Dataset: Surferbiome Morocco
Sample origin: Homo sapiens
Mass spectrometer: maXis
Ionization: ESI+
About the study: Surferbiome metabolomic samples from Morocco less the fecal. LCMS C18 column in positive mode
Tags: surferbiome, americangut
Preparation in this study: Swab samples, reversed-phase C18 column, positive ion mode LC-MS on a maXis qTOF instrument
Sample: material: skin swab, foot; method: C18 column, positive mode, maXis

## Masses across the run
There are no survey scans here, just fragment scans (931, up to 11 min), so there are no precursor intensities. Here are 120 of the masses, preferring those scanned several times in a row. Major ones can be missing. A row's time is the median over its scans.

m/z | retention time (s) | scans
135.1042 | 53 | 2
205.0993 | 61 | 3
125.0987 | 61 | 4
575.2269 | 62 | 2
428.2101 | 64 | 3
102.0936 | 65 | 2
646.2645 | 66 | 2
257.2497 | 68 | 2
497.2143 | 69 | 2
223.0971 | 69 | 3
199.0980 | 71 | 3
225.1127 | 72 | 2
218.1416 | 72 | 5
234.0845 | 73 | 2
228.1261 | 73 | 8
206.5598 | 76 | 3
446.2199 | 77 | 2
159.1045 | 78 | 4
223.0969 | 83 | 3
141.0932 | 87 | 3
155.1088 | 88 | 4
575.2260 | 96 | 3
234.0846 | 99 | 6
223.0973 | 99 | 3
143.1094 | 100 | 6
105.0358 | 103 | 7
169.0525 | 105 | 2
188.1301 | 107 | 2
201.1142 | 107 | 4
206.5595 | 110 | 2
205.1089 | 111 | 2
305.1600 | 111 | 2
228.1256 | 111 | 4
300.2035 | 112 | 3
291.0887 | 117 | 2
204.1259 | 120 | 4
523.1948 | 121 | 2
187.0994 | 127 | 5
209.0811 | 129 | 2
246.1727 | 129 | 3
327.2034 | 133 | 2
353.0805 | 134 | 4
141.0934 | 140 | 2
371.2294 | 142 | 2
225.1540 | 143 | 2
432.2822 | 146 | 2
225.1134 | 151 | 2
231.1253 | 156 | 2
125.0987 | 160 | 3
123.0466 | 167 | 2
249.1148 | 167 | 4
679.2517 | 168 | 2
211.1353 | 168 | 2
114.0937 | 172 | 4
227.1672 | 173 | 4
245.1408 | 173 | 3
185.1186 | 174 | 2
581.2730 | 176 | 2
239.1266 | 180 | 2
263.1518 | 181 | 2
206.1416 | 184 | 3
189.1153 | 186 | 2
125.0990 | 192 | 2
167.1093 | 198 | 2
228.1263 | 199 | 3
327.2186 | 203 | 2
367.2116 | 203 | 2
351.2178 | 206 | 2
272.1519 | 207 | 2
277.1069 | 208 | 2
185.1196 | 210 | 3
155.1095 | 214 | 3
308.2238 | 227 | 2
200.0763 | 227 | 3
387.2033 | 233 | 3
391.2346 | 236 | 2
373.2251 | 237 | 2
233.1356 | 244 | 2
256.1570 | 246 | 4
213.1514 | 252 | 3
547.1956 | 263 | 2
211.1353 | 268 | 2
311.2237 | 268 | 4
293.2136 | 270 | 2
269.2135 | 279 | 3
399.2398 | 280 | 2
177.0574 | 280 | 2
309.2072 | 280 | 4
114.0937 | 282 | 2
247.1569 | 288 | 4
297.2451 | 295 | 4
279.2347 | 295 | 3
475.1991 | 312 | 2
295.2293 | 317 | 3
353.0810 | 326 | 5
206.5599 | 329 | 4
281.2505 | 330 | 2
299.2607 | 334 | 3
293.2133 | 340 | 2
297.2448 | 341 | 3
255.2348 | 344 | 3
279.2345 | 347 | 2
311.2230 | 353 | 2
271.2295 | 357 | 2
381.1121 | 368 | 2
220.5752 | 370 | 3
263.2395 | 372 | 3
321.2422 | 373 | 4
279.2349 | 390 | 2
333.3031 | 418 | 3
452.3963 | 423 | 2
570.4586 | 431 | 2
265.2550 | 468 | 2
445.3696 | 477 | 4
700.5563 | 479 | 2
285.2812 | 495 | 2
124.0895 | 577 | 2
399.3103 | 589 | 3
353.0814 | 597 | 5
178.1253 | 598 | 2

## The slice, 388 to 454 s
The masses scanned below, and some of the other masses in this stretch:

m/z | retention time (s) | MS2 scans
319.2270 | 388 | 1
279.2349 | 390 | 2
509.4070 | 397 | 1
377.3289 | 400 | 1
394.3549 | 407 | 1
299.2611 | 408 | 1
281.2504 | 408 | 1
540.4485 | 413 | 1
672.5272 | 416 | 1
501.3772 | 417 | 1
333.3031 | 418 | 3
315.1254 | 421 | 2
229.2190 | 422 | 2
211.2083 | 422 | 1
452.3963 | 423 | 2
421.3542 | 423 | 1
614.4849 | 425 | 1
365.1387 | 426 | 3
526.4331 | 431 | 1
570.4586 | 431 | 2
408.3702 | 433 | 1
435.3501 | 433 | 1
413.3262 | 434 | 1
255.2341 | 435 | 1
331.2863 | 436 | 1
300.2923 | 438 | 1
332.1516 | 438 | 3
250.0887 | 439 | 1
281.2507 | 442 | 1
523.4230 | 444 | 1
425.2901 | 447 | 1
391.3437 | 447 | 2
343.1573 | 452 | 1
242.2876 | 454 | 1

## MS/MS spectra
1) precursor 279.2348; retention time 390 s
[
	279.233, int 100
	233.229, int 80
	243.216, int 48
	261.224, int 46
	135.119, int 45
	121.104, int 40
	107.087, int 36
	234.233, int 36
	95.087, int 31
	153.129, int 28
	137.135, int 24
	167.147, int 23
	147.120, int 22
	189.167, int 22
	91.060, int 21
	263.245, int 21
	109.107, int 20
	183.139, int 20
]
Composition C18H31O2+; not identified further.
Peak assignments: 279.233 = C18H31O2+ precursor | 261.224 = C18H29O+ (loss of H2O) | 233.229 = C17H29+ (loss of CH2O2) | 189.167 = C14H21+ (loss of C4H10O2) | 183.139 = C11H19O2+ (loss of C7H12) | 153.129 = C10H17O+ | 137.135 = C10H17+ | 135.119 = C10H15+ | 121.104 = C9H13+ | 107.087 = C8H11+ | 95.087 = C7H11+

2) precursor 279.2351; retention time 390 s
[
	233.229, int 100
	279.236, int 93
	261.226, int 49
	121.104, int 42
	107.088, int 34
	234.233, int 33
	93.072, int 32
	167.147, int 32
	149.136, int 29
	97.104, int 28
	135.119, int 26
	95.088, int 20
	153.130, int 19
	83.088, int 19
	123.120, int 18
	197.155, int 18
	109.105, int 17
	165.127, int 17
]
Composition C18H31O2+; not identified further.
Peak assignments: 279.236 = C18H31O2+ precursor | 261.226 = C18H29O+ (loss of H2O) | 233.229 = C17H29+ (loss of CH2O2) | 197.155 = C12H21O2+ (loss of C6H10) | 153.130 = C10H17O+ | 135.119 = C10H15+ | 121.104 = C9H13+ | 107.088 = C8H11+ | 95.088 = C7H11+ | 93.072 = C7H9+ | 83.088 = C6H11+

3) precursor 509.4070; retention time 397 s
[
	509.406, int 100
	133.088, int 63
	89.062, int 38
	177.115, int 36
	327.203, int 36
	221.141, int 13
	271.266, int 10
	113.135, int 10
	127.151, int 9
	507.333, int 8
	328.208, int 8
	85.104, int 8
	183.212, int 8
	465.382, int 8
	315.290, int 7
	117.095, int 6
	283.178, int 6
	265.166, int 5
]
Likely formula C27H56O8 ([M+H]+, ion C27H57O8+).
Peak assignments: 509.406 = C27H57O8+ precursor | 465.382 = C25H53O7+ (loss of C2H4O) | 327.203 = C14H31O8+ | 315.290 = C19H39O3+ | 283.178 = C12H27O7+ | 271.266 = C17H35O2+ | 265.166 = C12H25O6+ | 183.212 = C13H27+
Possible structures for C27H56O8 [M+H]+ (probability): CCCCCCCCCCCCCOCCOCCOCCOCCOCCOCCOCCO: 0.27 | CC(C)CCCCCCCCCCOCCOCCOCCOCCOCCOCCOCCO: 0.11 | something else: 0.62

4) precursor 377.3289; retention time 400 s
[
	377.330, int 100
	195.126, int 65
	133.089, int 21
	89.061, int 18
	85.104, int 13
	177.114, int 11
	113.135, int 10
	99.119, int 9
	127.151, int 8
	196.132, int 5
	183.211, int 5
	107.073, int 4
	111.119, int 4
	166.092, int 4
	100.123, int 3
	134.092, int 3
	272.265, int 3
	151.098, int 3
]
Likely formula C21H44O5 ([M+H]+, ion C21H45O5+). Likely class: Organooxygen compounds.
Peak assignments: 377.330 = C21H45O5+ precursor | 195.126 = C8H19O5+ | 183.211 = C13H27+ | 151.098 = C6H15O4+ | 113.135 = C8H17+ | 111.119 = C8H15+ | 107.073 = C4H11O3+ | 99.119 = C7H15+
Possible structures for C21H44O5 [M+H]+ (probability): 2-[2-[2-(2-tridecoxyethoxy)ethoxy]ethoxy]ethanol, CCCCCCCCCCCCCOCCOCCOCCOCCO: 0.43 | 2-[2-[2-[2-(11-methyldodecoxy)ethoxy]ethoxy]ethoxy]ethanol, CC(C)CCCCCCCCCCOCCOCCOCCOCCO: 0.05 | something else: 0.52

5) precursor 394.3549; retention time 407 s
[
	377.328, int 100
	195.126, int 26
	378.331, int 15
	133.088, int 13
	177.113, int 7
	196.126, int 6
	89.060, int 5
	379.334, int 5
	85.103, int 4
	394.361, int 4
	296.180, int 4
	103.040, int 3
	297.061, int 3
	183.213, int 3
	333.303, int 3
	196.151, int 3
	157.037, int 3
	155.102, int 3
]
Likely formula C21H44O5 ([M+NH4]+, ion C21H48NO5+). Likely class: Organooxygen compounds.
Peak assignments: 394.361 = C21H48NO5+ precursor | 377.328 = C21H45O5+ (loss of NH3) | 195.126 = C8H19O5+ | 85.103 = C6H13+
Possible structures for C21H44O5 [M+NH4]+ (probability): 2-[2-[2-(2-tridecoxyethoxy)ethoxy]ethoxy]ethanol, CCCCCCCCCCCCCOCCOCCOCCOCCO: 0.24 | 2-[2-[2-[2-(11-methyldodecoxy)ethoxy]ethoxy]ethoxy]ethanol, CC(C)CCCCCCCCCCOCCOCCOCCOCCO: 0.10 | CCCCCCCCCC(C)CCOCCOCCOCCOCCO (in silico): 0.03 | something else: 0.63

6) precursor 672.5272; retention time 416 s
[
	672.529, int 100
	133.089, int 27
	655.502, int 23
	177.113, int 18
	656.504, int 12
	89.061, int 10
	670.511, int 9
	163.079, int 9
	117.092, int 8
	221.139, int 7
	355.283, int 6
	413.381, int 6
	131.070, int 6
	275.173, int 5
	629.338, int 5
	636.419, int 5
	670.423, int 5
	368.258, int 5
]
Best ion formula, uncertain: C34H74NO11+.
Peak assignments: 672.529 = C34H74NO11+ precursor | 656.504 = C33H70NO11+ (loss of CH4) | 655.502 = C34H71O11+ (loss of NH3) | 221.139 = C10H21O5+ | 177.113 = C8H17O4+ | 133.089 = C6H13O3+ | 131.070 = C6H11O3+ | 117.092 = C6H13O2+ | 89.061 = C4H9O2+

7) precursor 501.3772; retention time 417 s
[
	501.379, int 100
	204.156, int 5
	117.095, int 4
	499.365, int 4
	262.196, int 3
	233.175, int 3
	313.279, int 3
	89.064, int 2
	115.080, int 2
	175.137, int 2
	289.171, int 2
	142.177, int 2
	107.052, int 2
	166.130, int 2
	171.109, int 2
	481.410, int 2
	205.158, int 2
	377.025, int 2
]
Best ion formula, uncertain: C26H54NaO7+. This ion alone may not settle the call.

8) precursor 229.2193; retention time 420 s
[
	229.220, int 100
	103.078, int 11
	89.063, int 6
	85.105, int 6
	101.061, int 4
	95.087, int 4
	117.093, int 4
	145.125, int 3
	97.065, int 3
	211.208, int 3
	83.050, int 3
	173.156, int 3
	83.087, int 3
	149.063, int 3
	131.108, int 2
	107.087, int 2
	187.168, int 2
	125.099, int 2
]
Best ion formula, uncertain: C14H29O2+.

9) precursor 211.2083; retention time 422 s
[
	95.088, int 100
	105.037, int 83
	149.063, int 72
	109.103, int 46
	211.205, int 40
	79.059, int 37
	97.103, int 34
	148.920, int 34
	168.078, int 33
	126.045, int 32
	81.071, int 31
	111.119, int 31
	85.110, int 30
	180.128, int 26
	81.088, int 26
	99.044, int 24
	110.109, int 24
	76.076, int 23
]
Composition C14H27O+; not identified further. This scan alone may not settle the call. Much of the strong signal is not assigned to this ion.

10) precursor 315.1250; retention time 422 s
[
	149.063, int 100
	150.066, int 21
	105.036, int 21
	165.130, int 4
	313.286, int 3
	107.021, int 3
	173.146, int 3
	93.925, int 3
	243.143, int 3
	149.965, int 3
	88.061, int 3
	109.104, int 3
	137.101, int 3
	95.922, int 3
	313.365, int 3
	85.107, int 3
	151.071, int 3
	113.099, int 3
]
Likely formula C18H18O5 ([M+H]+, ion C18H19O5+). This scan alone may not settle the call.
Peak assignments: 149.063 = C9H9O2+ | 105.036 = C7H5O+
Possible structures for C18H18O5 [M+H]+ (probability): Diethylene glycol dibenzoate, O=C(OCCOCCOC(=O)c1ccccc1)c1ccccc1: 0.23 | something else: 0.77

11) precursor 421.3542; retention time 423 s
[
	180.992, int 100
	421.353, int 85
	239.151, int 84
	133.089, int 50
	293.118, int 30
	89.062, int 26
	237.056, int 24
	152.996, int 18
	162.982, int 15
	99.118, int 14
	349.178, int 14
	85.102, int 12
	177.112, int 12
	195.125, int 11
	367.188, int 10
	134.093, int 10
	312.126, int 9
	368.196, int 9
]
Likely formula C23H48O6 ([M+H]+, ion C23H49O6+).

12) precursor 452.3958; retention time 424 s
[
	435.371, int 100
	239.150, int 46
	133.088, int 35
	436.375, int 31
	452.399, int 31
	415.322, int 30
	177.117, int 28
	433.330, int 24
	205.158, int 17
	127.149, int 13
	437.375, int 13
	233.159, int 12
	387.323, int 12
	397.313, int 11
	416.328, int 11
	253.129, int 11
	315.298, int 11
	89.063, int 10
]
Best ion formula, uncertain: C24H54NO6+.

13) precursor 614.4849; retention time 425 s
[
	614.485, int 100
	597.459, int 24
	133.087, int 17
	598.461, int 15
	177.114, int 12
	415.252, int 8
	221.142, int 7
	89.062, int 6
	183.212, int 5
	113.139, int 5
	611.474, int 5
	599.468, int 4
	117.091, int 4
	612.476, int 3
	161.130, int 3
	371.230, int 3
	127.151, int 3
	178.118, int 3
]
Best ion formula, uncertain: C31H68NO10+.
Peak assignments: 614.485 = C31H68NO10+ precursor | 598.461 = C30H64NO10+ (loss of CH4) | 597.459 = C31H65O10+ (loss of NH3) | 371.230 = C16H35O9+ | 221.142 = C10H21O5+ | 183.212 = C13H27+ | 177.114 = C8H17O4+ | 133.087 = C6H13O3+ | 117.091 = C6H13O2+ | 89.062 = C4H9O2+

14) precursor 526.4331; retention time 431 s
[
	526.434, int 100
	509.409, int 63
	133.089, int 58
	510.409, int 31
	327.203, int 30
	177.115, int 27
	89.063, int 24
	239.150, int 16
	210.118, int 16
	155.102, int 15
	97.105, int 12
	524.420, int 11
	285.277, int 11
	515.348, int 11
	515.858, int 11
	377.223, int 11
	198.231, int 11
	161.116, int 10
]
Best ion formula, uncertain: C27H60NO8+. This scan alone may not settle the call.

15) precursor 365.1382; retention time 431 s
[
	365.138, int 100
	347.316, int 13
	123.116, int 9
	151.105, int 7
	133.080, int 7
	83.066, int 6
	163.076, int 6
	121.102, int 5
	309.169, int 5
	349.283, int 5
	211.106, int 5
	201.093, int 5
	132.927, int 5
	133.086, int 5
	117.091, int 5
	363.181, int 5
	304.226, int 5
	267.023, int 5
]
Best ion formula, uncertain: C20H22NaO5+. This ion alone may not settle the call.

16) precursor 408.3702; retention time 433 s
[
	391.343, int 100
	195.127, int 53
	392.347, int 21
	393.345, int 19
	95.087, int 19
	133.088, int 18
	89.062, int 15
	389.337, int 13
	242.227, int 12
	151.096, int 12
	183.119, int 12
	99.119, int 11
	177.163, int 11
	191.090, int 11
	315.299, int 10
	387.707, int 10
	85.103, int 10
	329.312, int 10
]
Best ion formula, uncertain: C22H50NO5+.
Peak assignments: 391.343 = C22H47O5+ (loss of NH3) | 151.096 = C6H15O4+ | 99.119 = C7H15+ | 95.087 = C7H11+ | 85.103 = C6H13+
Possible structures for C22H46O5 [M+NH4]+ (probability): 2-[2-[2-(2-tetradecoxyethoxy)ethoxy]ethoxy]ethanol, CCCCCCCCCCCCCCOCCOCCOCCOCCO: 0.38 | something else: 0.62

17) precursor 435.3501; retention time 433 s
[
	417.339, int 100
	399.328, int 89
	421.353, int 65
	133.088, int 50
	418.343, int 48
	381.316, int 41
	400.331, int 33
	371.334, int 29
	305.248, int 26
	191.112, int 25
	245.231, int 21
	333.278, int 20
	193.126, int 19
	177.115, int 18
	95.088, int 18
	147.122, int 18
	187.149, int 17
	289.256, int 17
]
Likely formula C27H46O4 ([M+H]+, ion C27H47O4+).
Peak assignments: 417.339 = C27H45O3+ (loss of H2O) | 399.328 = C27H43O2+ (loss of 2 H2O) | 381.316 = C27H41O+ (loss of 3 H2O) | 371.334 = C26H43O+ (loss of CH2O2 + H2O) | 305.248 = C20H33O2+ | 289.256 = C20H33O+ | 245.231 = C18H29+ | 193.126 = C12H17O2+ | 187.149 = C14H19+ | 95.088 = C7H11+
Possible structures for C27H46O4 [M+H]+ (probability): CC(C)CCCC(C)C1CCC2C(CC(=O)O)C(C3(C)CCC(O)CC3=O)CCC12C: 0.15 | CC(C)CCCC(C)C1CCC2C3OC(=O)CC4C(O)C(O)CCC4(C)C3CCC12C: 0.08 | something else: 0.77

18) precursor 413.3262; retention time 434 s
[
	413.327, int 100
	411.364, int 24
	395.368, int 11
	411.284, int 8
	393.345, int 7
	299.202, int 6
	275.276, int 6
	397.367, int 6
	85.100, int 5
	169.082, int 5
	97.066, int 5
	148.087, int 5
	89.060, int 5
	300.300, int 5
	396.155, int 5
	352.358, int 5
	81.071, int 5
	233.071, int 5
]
Fragments with one fitting formula: 89.060 C4H9O2+. Often a marker: 89.060 (polyethylene glycol unit); isomers are possible.

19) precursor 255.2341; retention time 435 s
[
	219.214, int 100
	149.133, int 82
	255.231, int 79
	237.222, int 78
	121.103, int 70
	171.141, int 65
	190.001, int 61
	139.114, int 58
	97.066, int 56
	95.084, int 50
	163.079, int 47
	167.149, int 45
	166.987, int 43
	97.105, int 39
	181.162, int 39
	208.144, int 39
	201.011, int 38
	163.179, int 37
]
Neutral losses: 2 H2O to 219.214.

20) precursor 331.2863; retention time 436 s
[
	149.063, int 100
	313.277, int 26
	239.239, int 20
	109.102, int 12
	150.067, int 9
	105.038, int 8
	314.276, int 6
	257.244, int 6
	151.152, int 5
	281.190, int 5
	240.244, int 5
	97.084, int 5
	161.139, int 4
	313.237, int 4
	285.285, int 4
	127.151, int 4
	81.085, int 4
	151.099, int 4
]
Best ion formula, uncertain: C19H39O4+. This scan alone may not settle the call. Much of the strong signal is not assigned to this ion.

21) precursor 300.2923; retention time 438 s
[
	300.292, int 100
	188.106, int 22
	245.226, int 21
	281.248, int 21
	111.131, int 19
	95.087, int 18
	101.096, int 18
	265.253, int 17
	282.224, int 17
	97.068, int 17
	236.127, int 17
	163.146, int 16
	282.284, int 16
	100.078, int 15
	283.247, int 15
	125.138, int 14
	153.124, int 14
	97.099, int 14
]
Best ion formula, uncertain: C18H38NO2+. Much of the strong signal is not assigned to this ion.

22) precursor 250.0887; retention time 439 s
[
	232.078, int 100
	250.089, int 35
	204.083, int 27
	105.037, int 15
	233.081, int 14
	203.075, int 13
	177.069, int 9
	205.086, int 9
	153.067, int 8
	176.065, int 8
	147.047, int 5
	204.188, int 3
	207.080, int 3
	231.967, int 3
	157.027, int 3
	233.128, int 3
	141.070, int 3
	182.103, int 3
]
[M+H]+ of C16H11NO2; best candidate, uncertain: 2-Cyano-3,3-diphenylacrylic acid, N#CC(C(=O)O)=C(c1ccccc1)c1ccccc1.
Peak assignments: 250.089 = C16H12NO2+ precursor | 232.078 = C16H10NO+ (loss of H2O) | 204.083 = C15H10N+ (loss of CH2O2) | 147.047 = C9H7O2+
Possible structures for C16H11NO2 [M+H]+ (probability): 2-Cyano-3,3-diphenylacrylic acid, N#CC(C(=O)O)=C(c1ccccc1)c1ccccc1: 0.64 | something else: 0.36

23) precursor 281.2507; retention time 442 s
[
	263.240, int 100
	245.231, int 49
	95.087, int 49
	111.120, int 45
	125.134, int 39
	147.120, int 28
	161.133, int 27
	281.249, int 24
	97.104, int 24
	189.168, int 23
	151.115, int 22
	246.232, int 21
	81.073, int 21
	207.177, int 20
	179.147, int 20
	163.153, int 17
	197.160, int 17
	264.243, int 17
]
Composition C18H33O2+; not identified further. This scan alone may not settle the call.
Peak assignments: 281.249 = C18H33O2+ precursor | 263.240 = C18H31O+ (loss of H2O) | 245.231 = C18H29+ (loss of 2 H2O) | 207.177 = C14H23O+ (loss of C4H10O) | 151.115 = C10H15O+ | 125.134 = C9H17+ | 95.087 = C7H11+

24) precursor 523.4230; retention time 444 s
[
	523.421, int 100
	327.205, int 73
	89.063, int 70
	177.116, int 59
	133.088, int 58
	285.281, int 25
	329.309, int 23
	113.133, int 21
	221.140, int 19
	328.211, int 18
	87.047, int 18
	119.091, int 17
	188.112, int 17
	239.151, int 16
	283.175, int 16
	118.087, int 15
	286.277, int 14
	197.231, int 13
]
Best ion formula, uncertain: C28H59O8+.

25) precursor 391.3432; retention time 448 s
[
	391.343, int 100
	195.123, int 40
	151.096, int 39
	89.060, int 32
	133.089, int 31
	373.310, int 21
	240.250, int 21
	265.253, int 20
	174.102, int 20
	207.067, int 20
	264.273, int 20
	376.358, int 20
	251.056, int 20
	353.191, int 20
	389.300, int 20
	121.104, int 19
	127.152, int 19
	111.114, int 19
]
Best ion formula, uncertain: C22H47O5+. This scan alone may not settle the call. Much of the strong signal is not assigned to this ion.

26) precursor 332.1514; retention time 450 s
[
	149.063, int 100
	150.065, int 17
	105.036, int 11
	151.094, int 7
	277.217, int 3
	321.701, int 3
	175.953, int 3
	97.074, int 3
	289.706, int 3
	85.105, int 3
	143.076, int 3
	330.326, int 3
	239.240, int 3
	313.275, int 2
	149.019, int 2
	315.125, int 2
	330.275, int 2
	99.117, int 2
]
[M+NH4]+ of C18H18O5; best candidate, uncertain: Diethylene glycol dibenzoate, O=C(OCCOCCOC(=O)c1ccccc1)c1ccccc1. This scan alone may not settle the call.
Peak assignments: 149.063 = C9H9O2+ | 105.036 = C7H5O+
Possible structures for C18H18O5 [M+NH4]+ (probability): Diethylene glycol dibenzoate, O=C(OCCOCCOC(=O)c1ccccc1)c1ccccc1: 0.64 | something else: 0.36

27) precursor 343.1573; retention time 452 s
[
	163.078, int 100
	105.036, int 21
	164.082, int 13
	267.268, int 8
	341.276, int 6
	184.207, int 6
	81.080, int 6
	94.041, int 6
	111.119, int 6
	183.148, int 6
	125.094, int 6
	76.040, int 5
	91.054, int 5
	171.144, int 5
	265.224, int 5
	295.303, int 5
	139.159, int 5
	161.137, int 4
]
[M+H]+ of C20H22O5; best candidate, uncertain: Di(propylene glycol) dibenzoate, CC(COCC(C)OC(=O)c1ccccc1)OC(=O)c1ccccc1.
Peak assignments: 163.078 = C10H11O2+ | 111.119 = C8H15+ | 91.054 = C7H7+
Possible structures for C20H22O5 [M+H]+ (probability): Di(propylene glycol) dibenzoate, CC(COCC(C)OC(=O)c1ccccc1)OC(=O)c1ccccc1: 0.54 | 2-(2-benzoyloxypropoxy)propyl benzoate, CC(COC(=O)c1ccccc1)OCC(C)OC(=O)c1ccccc1: 0.09 | 3-(3-benzoyloxypropoxy)propyl benzoate, O=C(OCCCOCCCOC(=O)c1ccccc1)c1ccccc1: 0.06 | something else: 0.31

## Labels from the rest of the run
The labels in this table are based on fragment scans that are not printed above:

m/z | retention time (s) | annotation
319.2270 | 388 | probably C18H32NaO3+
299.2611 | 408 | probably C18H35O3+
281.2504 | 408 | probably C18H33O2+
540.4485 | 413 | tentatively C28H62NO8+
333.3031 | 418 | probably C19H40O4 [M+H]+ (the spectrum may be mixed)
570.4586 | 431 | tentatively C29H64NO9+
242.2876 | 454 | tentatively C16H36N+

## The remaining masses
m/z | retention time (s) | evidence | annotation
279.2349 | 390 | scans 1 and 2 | C18H31O2+
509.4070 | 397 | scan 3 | probably C27H56O8 [M+H]+
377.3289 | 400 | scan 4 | probably C21H44O5 [M+H]+
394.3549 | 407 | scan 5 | probably C21H44O5 [M+NH4]+
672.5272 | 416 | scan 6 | tentatively C34H74NO11+
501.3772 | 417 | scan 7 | tentatively C26H54NaO7+
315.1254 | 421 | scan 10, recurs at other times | probably C18H18O5 [M+H]+ (perhaps background, or a peak's tail)
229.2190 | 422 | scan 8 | tentatively C14H29O2+
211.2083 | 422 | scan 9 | probably C14H27O+ (the spectrum may be mixed)
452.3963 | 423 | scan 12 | tentatively C24H54NO6+
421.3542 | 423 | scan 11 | probably C23H48O6 [M+H]+
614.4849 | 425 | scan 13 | tentatively C31H68NO10+
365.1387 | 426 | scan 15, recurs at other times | tentatively C20H22NaO5+ (perhaps background, or a peak's tail)
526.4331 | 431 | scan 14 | tentatively C27H60NO8+
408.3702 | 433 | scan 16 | tentatively C22H50NO5+
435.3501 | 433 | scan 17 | probably C27H46O4 [M+H]+
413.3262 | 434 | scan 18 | not assigned
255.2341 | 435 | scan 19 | not assigned
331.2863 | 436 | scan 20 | tentatively C19H39O4+ (the spectrum may be mixed)
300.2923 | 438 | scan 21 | tentatively C18H38NO2+ (the spectrum may be mixed)
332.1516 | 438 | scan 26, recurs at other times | tentatively Diethylene glycol dibenzoate, C18H18O5 [M+NH4]+, usually a lab contaminant (perhaps background, or a peak's tail)
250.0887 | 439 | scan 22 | tentatively 2-Cyano-3,3-diphenylacrylic acid, C16H11NO2 [M+H]+
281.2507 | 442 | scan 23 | probably C18H33O2+
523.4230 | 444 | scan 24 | tentatively C28H59O8+
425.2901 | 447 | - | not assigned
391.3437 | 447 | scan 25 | tentatively C22H47O5+ (the spectrum may be mixed)
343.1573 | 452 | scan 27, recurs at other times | tentatively Di(propylene glycol) dibenzoate, C20H22O5 [M+H]+, usually a lab contaminant (perhaps background, or a peak's tail)